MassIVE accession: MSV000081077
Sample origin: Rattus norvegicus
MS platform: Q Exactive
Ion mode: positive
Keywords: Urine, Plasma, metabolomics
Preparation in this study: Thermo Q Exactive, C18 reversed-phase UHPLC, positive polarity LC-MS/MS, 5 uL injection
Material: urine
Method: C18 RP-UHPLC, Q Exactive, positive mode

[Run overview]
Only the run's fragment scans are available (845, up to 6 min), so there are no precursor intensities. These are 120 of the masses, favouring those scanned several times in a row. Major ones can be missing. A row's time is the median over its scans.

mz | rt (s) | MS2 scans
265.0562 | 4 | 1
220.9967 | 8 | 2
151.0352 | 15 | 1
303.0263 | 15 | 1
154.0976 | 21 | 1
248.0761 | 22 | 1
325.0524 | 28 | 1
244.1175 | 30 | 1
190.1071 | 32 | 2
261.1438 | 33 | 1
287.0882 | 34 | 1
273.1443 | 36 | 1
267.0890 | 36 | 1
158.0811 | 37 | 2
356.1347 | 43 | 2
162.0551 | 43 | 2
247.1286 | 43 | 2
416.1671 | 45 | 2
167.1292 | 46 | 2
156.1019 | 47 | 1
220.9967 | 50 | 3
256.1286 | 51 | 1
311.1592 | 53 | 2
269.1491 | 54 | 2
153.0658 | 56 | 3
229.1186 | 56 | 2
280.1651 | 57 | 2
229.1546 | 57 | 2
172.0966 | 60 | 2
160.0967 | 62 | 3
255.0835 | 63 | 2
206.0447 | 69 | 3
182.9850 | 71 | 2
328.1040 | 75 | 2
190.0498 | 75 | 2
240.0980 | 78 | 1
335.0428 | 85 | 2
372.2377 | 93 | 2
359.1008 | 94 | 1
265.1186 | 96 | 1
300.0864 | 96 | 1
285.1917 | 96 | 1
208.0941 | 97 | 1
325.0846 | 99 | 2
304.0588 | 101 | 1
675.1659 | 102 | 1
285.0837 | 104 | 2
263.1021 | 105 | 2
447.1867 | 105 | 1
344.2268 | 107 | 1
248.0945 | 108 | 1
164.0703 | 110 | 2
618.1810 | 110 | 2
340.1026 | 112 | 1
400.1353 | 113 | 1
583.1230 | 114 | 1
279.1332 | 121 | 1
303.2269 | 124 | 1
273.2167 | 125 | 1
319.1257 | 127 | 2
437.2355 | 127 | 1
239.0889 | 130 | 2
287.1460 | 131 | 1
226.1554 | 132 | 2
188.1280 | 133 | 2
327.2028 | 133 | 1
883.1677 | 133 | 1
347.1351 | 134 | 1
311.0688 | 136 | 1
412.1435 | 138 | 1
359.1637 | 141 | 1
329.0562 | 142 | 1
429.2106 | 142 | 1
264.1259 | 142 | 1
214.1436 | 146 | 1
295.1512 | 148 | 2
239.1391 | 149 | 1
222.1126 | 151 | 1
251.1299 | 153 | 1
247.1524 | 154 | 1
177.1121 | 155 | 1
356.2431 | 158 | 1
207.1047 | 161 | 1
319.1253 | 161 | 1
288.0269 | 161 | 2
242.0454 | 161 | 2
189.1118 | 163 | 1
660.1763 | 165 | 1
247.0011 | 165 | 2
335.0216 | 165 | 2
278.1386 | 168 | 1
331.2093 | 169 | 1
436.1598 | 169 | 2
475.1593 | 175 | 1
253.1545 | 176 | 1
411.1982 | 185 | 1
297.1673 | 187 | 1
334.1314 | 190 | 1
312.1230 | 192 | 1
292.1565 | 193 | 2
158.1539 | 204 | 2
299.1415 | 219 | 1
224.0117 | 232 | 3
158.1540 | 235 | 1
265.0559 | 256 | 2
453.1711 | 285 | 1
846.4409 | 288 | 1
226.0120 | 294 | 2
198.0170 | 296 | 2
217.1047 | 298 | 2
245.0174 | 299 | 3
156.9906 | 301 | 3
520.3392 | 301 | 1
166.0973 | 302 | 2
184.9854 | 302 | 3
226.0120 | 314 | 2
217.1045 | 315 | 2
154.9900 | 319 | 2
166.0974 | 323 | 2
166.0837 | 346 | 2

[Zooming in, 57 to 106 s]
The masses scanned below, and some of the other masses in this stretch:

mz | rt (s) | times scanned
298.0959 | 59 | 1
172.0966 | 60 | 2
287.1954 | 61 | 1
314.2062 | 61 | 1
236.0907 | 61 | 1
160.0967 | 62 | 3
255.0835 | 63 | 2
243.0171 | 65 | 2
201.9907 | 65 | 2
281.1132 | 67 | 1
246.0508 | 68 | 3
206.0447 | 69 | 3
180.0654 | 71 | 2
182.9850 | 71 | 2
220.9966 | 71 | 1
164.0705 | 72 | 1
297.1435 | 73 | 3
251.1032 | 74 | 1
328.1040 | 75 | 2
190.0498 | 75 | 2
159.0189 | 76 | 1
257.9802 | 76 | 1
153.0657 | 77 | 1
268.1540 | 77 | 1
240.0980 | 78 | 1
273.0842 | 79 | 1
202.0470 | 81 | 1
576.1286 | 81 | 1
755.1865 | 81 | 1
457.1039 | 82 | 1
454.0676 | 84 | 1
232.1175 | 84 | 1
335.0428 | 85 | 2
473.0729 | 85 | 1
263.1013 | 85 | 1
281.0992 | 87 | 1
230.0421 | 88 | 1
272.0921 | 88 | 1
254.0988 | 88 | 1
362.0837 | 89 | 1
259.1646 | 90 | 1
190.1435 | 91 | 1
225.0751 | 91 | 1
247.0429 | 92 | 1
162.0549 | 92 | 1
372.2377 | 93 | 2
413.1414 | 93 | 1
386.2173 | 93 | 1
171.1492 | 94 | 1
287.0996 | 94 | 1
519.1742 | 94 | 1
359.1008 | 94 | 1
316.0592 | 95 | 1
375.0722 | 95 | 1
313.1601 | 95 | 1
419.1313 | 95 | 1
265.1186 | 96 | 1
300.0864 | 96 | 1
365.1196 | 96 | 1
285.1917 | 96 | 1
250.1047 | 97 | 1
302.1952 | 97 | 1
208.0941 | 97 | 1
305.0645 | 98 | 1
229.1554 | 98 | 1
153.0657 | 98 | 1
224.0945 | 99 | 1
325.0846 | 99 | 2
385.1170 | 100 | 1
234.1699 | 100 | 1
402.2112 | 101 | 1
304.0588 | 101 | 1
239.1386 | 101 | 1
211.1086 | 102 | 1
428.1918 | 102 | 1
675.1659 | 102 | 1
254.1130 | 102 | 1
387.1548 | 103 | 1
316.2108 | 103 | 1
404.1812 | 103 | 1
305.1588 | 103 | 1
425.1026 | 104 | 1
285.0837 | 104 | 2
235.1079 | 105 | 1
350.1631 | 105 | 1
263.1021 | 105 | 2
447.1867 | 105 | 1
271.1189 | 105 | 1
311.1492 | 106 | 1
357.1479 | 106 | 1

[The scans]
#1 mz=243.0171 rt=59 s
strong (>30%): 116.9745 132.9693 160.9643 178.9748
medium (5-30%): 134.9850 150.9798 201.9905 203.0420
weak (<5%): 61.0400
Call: Likely inorganic or metal-containing ion. Confidence 0.80.

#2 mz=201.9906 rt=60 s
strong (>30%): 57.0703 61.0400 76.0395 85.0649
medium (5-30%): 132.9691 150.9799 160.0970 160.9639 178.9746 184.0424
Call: Likely inorganic or metal-containing ion. This scan alone may not settle the call. Confidence 0.78.

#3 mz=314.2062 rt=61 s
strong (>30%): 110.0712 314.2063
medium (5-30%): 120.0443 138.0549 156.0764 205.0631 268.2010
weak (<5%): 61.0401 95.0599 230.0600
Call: Neutral losses: CH2O2 to 268.2010. Small ions: 156.0764 C6H10N3O2+, 138.0549 C7H8NO2+, 110.0712 C5H8N3+, 95.0599 C5H7N2+. Often a marker: 110.0712 (histidine immonium); isomers are possible.

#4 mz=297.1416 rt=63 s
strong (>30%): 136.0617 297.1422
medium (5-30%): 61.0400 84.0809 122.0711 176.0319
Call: Tentative composition C12H22N2NaO5+. This ion alone may not settle the call.

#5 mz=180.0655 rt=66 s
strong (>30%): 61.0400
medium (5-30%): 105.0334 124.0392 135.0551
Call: Tentative composition C9H10NO3+. Much of the strong signal is not assigned to this ion.

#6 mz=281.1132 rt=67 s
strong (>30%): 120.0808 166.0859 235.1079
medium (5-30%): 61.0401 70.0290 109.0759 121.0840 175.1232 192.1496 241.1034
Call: Tentatively beta-aspartyl-phenylalanine, NC(CC(=O)NC(Cc1ccccc1)C(=O)O)C(=O)O (C13H16N2O5, [M+H]+). Confidence 0.60.
Candidates for C13H16N2O5 [M+H]+, with the chance of each:
beta-aspartyl-phenylalanine, NC(CC(=O)NC(Cc1ccccc1)C(=O)O)C(=O)O: 0.60
Asp-Phe, NC(CC(=O)O)C(=O)NC(Cc1ccccc1)C(=O)O: 0.05
not listed: 0.35
Fragment ions:
235.1079 C12H15N2O3+
175.1232 C11H15N2+
166.0859 C9H12NO2+
120.0808 C8H10N+
109.0759 C6H9N2+
70.0290 C3H4NO+

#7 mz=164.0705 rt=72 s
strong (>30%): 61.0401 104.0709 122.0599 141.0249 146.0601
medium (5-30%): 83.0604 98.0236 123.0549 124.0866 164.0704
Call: Ion formula C9H10NO2+; adduct and structure open.

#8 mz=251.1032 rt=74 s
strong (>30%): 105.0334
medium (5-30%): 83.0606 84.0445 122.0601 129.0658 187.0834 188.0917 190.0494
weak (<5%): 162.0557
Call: Tentatively 5-amino-2-benzamido-5-oxopentanoic acid, NC(=O)CCC(NC(=O)c1ccccc1)C(=O)O (C12H14N2O4, [M+H]+). Confidence 0.70. Likely class: Carboxylic acids and derivatives.
Candidates for C12H14N2O4 [M+H]+, with the chance of each:
5-amino-2-benzamido-5-oxopentanoic acid, NC(=O)CCC(NC(=O)c1ccccc1)C(=O)O: 0.70
not listed: 0.30
Fragment ions:
190.0494 C10H8NO3+
162.0557 C9H8NO2+
129.0658 C5H9N2O2+
122.0601 C7H8NO+
105.0334 C7H5O+
84.0445 C4H6NO+
83.0606 C4H7N2+

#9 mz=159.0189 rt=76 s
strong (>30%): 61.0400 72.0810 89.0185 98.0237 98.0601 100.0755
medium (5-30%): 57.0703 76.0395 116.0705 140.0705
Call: Small ions: 76.0395 C2H6NO2+.

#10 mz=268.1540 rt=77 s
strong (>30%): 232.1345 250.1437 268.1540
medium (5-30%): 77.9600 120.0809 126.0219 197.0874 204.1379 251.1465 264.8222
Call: Tentative composition C14H22NO4+. This scan alone may not settle the call. Confidence 0.85.
Fragment ions:
268.1540 C14H22NO4+ precursor
250.1437 C14H20NO3+
204.1379 C13H18NO+
120.0809 C8H10N+

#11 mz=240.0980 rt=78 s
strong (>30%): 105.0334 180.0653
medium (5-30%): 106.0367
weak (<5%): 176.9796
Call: Tentative composition C10H14N3O4+. Confidence 0.58.
Candidates for C10H10N2O4 [M+NH4]+, with the chance of each:
NC(=O)OC(=O)CNC(=O)c1ccccc1 (in silico): 0.13
not listed: 0.87
Fragment ions:
180.0653 C9H10NO3+
105.0334 C7H5O+

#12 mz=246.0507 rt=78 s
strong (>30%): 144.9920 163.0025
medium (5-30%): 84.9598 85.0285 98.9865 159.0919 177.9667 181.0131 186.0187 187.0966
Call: Small ions: 85.0285 C4H5O2+.

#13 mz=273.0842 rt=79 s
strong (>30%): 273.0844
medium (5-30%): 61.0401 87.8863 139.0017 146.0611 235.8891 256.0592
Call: Appears at about the same time as scan 8, and together they fit one molecule, C12H14N2O4, as [M+H]+ there and [M+Na]+ here. That would make the ion C12H14N2NaO4+.

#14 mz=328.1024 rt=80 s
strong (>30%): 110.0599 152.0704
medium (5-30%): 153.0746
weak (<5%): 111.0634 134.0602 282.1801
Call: Tentatively CC(=O)Nc1ccccc1OC1OC(C(=O)O)C(O)C(O)C1O or a related isomer (C14H17NO8, [M+H]+). Confidence 0.56. Likely class: Organooxygen compounds.
Fragment ions:
152.0704 C8H10NO2+
134.0602 C8H8NO+
110.0599 C6H8NO+

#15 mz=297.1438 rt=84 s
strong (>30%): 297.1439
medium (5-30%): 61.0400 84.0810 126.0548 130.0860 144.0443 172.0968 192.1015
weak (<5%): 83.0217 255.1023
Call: Ion C14H21N2O5+, likely [M+H]+ of C14H20N2O5; structure open. Confidence 0.90. Likely class: Carboxylic acids and derivatives. This scan alone may not settle the call.
Candidates, with the chance of each:
CC(=O)NC(CCCCn1ccc(=O)c(O)c1C)C(=O)O as [M+H]+ (in silico): 0.06
CC(=O)NC(CCCC[n+]1cc(O)cc(CO)c1)C(=O)O as [M]+: 0.06
CC(=O)NC(CCCCn1cc(O)c(=O)cc1C)C(=O)O as [M+H]+ (in silico): 0.05
not listed: 0.83
Fragment ions:
297.1439 C14H21N2O5+ precursor
192.1015 C11H14NO2+
172.0968 C8H14NO3+
144.0443 C9H6NO+
130.0860 C6H12NO2+
126.0548 C6H8NO2+
84.0810 C5H10N+

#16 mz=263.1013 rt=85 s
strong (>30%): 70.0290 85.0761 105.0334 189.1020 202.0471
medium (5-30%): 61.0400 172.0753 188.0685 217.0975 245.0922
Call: Neutral losses: C2H2O3 to 189.1020. Candidate ion formulas, none certain: C13H15N2O4+ 0.83. The first would be C13H14N2O4 as [M+H]+. If C13H15N2O4+: assigned product ions: 245.0922 C13H13N2O3+, 217.0975 C12H13N2O2+, 189.1020 C11H13N2O+, 172.0753 C11H10NO+, 105.0334 C7H5O+, 85.0761 C4H9N2+, 70.0290 C3H4NO+.

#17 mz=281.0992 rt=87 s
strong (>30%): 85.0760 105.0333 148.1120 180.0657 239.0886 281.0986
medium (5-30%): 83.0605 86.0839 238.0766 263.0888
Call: Neutral losses: H2O to 263.0888, C2H2O to 239.0886. Small ions: 85.0760 C4H9N2+, 83.0605 C4H7N2+.

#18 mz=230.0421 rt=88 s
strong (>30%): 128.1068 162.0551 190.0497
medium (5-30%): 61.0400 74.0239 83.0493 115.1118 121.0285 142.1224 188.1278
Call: Ion C10H9NNaO4+, likely [M+Na]+ of C10H9NO4; structure open. This ion alone may not settle the call. Confidence 0.85.
Fragment ions:
190.0497 C10H8NO3+
162.0551 C9H8NO2+
121.0285 C7H5O2+
83.0493 C5H7O+
74.0239 C2H4NO2+

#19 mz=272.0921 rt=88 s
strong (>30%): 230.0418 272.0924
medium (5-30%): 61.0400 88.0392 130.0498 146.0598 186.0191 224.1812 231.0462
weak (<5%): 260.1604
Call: Small ions: 88.0392 C3H6NO2+.

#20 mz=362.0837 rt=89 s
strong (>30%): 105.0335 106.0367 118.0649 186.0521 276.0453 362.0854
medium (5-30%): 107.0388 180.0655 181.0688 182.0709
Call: Neutral losses: C6H8O6 to 186.0521. Small ions: 118.0649 C8H8N+. Candidate ion formulas, none certain: C12H16N3O10+ 0.09.

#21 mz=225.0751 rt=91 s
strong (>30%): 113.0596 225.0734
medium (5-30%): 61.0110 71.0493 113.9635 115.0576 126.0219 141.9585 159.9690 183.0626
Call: Small ions: 113.0596 C6H9O2+, 71.0493 C4H7O+.

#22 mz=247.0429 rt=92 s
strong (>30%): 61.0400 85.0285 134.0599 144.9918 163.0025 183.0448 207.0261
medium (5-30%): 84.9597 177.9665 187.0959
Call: Tentative composition C8H16NaO3S2+. This ion alone may not settle the call. Much of the strong signal is not assigned to this ion.

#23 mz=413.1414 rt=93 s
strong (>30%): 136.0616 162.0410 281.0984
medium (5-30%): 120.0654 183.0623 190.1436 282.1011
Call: [M+H]+ of N6-Threonylcarbamoyladenosine (C15H20N6O8); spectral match. CC(O)C(NC(=O)Nc1ncnc2c1ncn2C1OC(CO)C(O)C1O)C(=O)O. Compound class: Nucleosides, nucleotides, and analogues > Purine nucleosides.
Fragment ions:
281.0984 C10H13N6O4+ (piece *n1cnc2c(NC(=O)NC(C(=O)O)C(C)O)ncnc21)
162.0410 C6H4N5O+
136.0616 C5H6N5+ protonated adenine
120.0654 C4H10NO3+ (piece *NC(C(=O)O)C(C)O)

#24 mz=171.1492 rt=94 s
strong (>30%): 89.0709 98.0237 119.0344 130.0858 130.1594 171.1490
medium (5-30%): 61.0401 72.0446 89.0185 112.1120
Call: Tentative composition C9H19N2O+. This scan alone may not settle the call. Much of the strong signal is not assigned to this ion.

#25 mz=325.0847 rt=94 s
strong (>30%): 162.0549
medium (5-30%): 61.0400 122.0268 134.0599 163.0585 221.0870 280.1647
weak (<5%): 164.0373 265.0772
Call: Ion C14H17N2O5S+, likely [M+H]+ of C14H16N2O5S; structure open. Confidence 0.92. Likely class: Carboxylic acids and derivatives.
Fragment ions:
164.0373 C5H10NO3S+
162.0549 C9H8NO2+
134.0599 C8H8NO+
122.0268 C3H8NO2S+

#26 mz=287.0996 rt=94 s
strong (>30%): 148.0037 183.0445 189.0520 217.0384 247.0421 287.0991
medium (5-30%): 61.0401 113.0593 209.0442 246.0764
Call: Ion formula C13H16N2NaO4+; adduct and structure open. Confidence 0.95. Likely class: Carboxylic acids and derivatives. This ion alone may not settle the call.
Fragment ions:
287.0991 C13H16N2NaO4+ precursor
246.0764 C13H12NO4+
189.0520 C9H10NaO3+
183.0445 C12H7O2+
113.0593 C6H9O2+

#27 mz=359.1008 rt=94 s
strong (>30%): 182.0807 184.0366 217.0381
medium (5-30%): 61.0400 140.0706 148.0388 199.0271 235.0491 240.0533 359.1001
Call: Small ions: 140.0706 C7H10NO2+.

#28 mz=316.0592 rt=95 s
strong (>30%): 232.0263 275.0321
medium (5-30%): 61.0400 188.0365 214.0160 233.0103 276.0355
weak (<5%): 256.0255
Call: Unassigned.

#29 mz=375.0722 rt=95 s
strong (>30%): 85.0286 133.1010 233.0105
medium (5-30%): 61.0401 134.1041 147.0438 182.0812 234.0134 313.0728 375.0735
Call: Small ions: 133.1010 C10H13+, 85.0286 C4H5O2+.

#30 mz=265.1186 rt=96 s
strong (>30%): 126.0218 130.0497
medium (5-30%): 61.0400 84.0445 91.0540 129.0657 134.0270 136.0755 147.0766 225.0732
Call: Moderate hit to Phenylacetylglutamine, C(CCC(N)=O)(NC(=O)Cc1ccccc1)C(=O)O; C13H16N2O4 as [M+H]+. The formula is firmer than the structure. Compound class: Organic acids and derivatives / Carboxylic acids and derivatives.
Fragment ions:
147.0766 C5H11N2O3+
136.0755 C8H10NO+
130.0497 C5H8NO3+
129.0657 C5H9N2O2+
91.0540 C7H7+
84.0445 C4H6NO+

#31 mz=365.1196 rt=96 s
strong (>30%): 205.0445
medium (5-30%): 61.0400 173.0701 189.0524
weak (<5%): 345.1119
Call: No annotation.

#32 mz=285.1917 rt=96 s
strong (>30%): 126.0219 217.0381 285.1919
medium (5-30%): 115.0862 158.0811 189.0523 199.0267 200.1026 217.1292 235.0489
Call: Neutral losses: C5H8 to 217.1292. Small ions: 158.0811 C7H12NO3+, 115.0862 C5H11N2O+.

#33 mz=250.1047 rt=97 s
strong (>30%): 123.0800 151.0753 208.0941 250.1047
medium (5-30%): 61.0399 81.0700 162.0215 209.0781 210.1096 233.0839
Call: Tentative composition C11H17NNaO4+. Confidence 0.51.
Fragment ions:
250.1047 C11H17NNaO4+ precursor
209.0781 C9H14NaO4+
208.0941 C9H15NNaO3+
151.0753 C9H11O2+
123.0800 C8H11O+
81.0700 C6H9+

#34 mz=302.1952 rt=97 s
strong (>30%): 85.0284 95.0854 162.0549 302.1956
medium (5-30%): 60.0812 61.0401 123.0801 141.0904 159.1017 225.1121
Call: Fragments are those of a acylcarnitine. Mass fits CAR 8:1;O, C15H27NO5, as [M+H]+.
Fragment ions:
302.1956 C15H28NO5+ precursor
225.1121 C12H17O4+
162.0549 C9H8NO2+
159.1017 C8H15O3+
141.0904 C8H13O2+
123.0801 C8H11O+
95.0854 C7H11+
85.0284 C4H5O2+
60.0812 C3H10N+

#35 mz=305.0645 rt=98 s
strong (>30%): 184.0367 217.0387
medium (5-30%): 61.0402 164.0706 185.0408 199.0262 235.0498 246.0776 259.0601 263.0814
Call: Neutral losses: CH2O2 to 259.0601.

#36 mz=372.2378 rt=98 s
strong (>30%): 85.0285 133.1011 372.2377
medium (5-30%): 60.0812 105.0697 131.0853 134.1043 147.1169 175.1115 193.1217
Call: [M+H]+ of CAR 12:2;O2, C19H33NO6 (rule-based lipid annotation).
Fragment ions:
372.2377 C19H34NO6+ precursor
193.1217 C12H17O2+
175.1115 C12H15O+
147.1169 C11H15+
133.1011 C10H13+
131.0853 C10H11+
105.0697 C8H9+
85.0285 C4H5O2+
60.0812 C3H10N+

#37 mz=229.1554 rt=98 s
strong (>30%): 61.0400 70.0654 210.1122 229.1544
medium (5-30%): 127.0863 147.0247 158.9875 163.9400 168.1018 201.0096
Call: Tentative composition C11H21N2O3+. This scan alone may not settle the call. Confidence 0.79.
Fragment ions:
229.1544 C11H21N2O3+ precursor
168.1018 C9H14NO2+
127.0863 C6H11N2O+
70.0654 C4H8N+

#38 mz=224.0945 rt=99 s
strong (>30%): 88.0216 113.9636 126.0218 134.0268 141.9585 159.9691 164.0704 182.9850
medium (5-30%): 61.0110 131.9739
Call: Ion formula C8H18NO4S+; adduct and structure open. This scan alone may not settle the call.

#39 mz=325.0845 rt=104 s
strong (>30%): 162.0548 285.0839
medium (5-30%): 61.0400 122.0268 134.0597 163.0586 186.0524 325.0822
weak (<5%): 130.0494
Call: Ion C14H17N2O5S+, likely [M+H]+ of C14H16N2O5S; structure open. This scan alone may not settle the call. Confidence 0.72.
Fragment ions:
325.0822 C14H17N2O5S+ precursor
162.0548 C9H8NO2+
134.0597 C8H8NO+
130.0494 C5H8NO3+
122.0268 C3H8NO2S+

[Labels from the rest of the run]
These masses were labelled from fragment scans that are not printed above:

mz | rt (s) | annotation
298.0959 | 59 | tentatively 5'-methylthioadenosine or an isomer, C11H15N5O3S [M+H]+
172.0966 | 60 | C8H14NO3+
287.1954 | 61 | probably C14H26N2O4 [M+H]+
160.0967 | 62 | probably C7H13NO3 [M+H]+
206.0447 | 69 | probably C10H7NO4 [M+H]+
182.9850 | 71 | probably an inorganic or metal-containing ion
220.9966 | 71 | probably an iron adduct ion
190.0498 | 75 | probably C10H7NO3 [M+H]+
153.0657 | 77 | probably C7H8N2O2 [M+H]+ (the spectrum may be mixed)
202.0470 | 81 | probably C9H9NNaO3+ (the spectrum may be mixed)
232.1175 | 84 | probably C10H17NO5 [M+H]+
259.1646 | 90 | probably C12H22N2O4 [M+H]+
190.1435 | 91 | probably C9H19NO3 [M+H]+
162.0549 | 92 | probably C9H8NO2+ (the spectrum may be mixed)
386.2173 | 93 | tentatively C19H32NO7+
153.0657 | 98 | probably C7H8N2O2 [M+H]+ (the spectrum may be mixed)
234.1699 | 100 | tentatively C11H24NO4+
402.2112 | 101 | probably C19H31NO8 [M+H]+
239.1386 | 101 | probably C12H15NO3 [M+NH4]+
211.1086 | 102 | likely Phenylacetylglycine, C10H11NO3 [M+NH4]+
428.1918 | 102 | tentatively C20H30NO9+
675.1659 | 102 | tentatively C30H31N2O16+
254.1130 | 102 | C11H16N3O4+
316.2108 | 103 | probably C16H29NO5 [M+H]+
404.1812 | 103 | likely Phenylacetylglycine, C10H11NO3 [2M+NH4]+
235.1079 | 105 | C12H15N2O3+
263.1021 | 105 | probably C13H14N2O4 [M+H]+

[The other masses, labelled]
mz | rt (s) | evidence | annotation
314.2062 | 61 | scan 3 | not assigned
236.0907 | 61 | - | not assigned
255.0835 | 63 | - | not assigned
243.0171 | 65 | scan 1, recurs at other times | probably an inorganic or metal-containing ion (perhaps background, or a peak's tail)
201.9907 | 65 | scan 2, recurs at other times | probably an inorganic or metal-containing ion (perhaps background, or a peak's tail)
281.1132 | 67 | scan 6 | tentatively beta-aspartyl-phenylalanine, C13H16N2O5 [M+H]+
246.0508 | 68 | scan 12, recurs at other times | not assigned (perhaps background, or a peak's tail)
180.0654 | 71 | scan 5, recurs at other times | tentatively C9H10NO3+ (the spectrum may be mixed) (perhaps background, or a peak's tail)
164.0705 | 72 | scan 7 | probably C9H10NO2+
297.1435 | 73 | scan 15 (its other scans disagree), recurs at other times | probably C14H20N2O5 [M+H]+ (perhaps background, or a peak's tail)
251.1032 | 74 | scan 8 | tentatively 5-amino-2-benzamido-5-oxopentanoic acid, C12H14N2O4 [M+H]+
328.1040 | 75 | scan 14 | tentatively CC(=O)Nc1ccccc1OC1OC(C(=O)O)C(O)C(O)C1O or an isomer, C14H17NO8 [M+H]+
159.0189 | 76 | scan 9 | not assigned
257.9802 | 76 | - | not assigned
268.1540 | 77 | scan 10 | tentatively C14H22NO4+
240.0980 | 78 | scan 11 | tentatively C10H14N3O4+
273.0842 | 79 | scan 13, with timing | probably [M+Na]+ of the molecule that gives 251.1032 (tentatively 5-amino-2-benzamido-5-oxopentanoic acid)
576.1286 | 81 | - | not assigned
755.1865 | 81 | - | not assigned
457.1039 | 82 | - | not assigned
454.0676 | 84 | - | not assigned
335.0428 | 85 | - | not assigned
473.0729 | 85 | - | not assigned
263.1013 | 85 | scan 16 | not assigned
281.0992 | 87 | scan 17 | not assigned
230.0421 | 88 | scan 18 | probably C10H9NO4 [M+Na]+
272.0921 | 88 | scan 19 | not assigned
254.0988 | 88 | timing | probably [M+Na]+ of the molecule that gives 232.1175 (C10H17NO5)
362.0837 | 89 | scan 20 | not assigned
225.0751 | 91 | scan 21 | not assigned
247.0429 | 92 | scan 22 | tentatively C8H16NaO3S2+ (the spectrum may be mixed)
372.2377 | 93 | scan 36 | CAR 12:2;O2, C19H33NO6 [M+H]+
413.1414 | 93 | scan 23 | putatively N6-Threonylcarbamoyladenosine, C15H20N6O8 [M+H]+
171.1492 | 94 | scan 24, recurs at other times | tentatively C9H19N2O+ (the spectrum may be mixed) (perhaps background, or a peak's tail)
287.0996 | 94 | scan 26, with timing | probably [M+Na]+ of the molecule that gives 265.1186 (tentatively Phenylacetylglutamine or an isomer)
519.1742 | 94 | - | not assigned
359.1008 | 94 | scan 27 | not assigned
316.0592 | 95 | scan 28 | not assigned
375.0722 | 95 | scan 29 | not assigned
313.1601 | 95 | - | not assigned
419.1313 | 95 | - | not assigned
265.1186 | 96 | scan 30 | tentatively Phenylacetylglutamine or an isomer, C13H16N2O4 [M+H]+
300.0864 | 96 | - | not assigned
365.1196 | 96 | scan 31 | not assigned
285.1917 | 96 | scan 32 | not assigned
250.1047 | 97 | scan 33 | tentatively C11H17NNaO4+
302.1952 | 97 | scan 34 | CAR 8:1;O, C15H27NO5 [M+H]+
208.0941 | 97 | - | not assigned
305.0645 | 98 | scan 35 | not assigned
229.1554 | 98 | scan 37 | tentatively C11H21N2O3+
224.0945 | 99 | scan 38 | probably C8H18NO4S+
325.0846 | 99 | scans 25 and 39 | probably C14H16N2O5S [M+H]+
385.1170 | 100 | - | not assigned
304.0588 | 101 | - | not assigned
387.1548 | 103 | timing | probably [2M+H]+ of the molecule that gives 404.1812 (likely Phenylacetylglycine)
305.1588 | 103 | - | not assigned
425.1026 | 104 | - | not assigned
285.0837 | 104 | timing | probably [M+Na]+ of the molecule that gives 263.1021 (C13H14N2O4)
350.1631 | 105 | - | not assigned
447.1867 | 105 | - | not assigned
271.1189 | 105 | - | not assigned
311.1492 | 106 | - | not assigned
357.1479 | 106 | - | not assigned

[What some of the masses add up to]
- At 74 s, 2 masses probably come from one molecule, tentatively 5-amino-2-benzamido-5-oxopentanoic acid (C12H14N2O4): 251.1032 [M+H]+ and 273.0842 [M+Na]+.
- At 84 s, 2 masses probably come from one molecule, C10H17NO5: 232.1175 [M+H]+ and 254.0988 [M+Na]+.
- At 96 s, 2 masses probably come from one molecule, tentatively Phenylacetylglutamine or an isomer (C13H16N2O4): 265.1186 [M+H]+ and 287.0996 [M+Na]+.
- At 103 s, 2 masses probably come from one molecule, likely Phenylacetylglycine (C10H11NO3): 404.1812 [2M+NH4]+ and 387.1548 [2M+H]+.
- At 105 s, 2 masses probably come from one molecule, C13H14N2O4: 263.1021 [M+H]+ and 285.0837 [M+Na]+.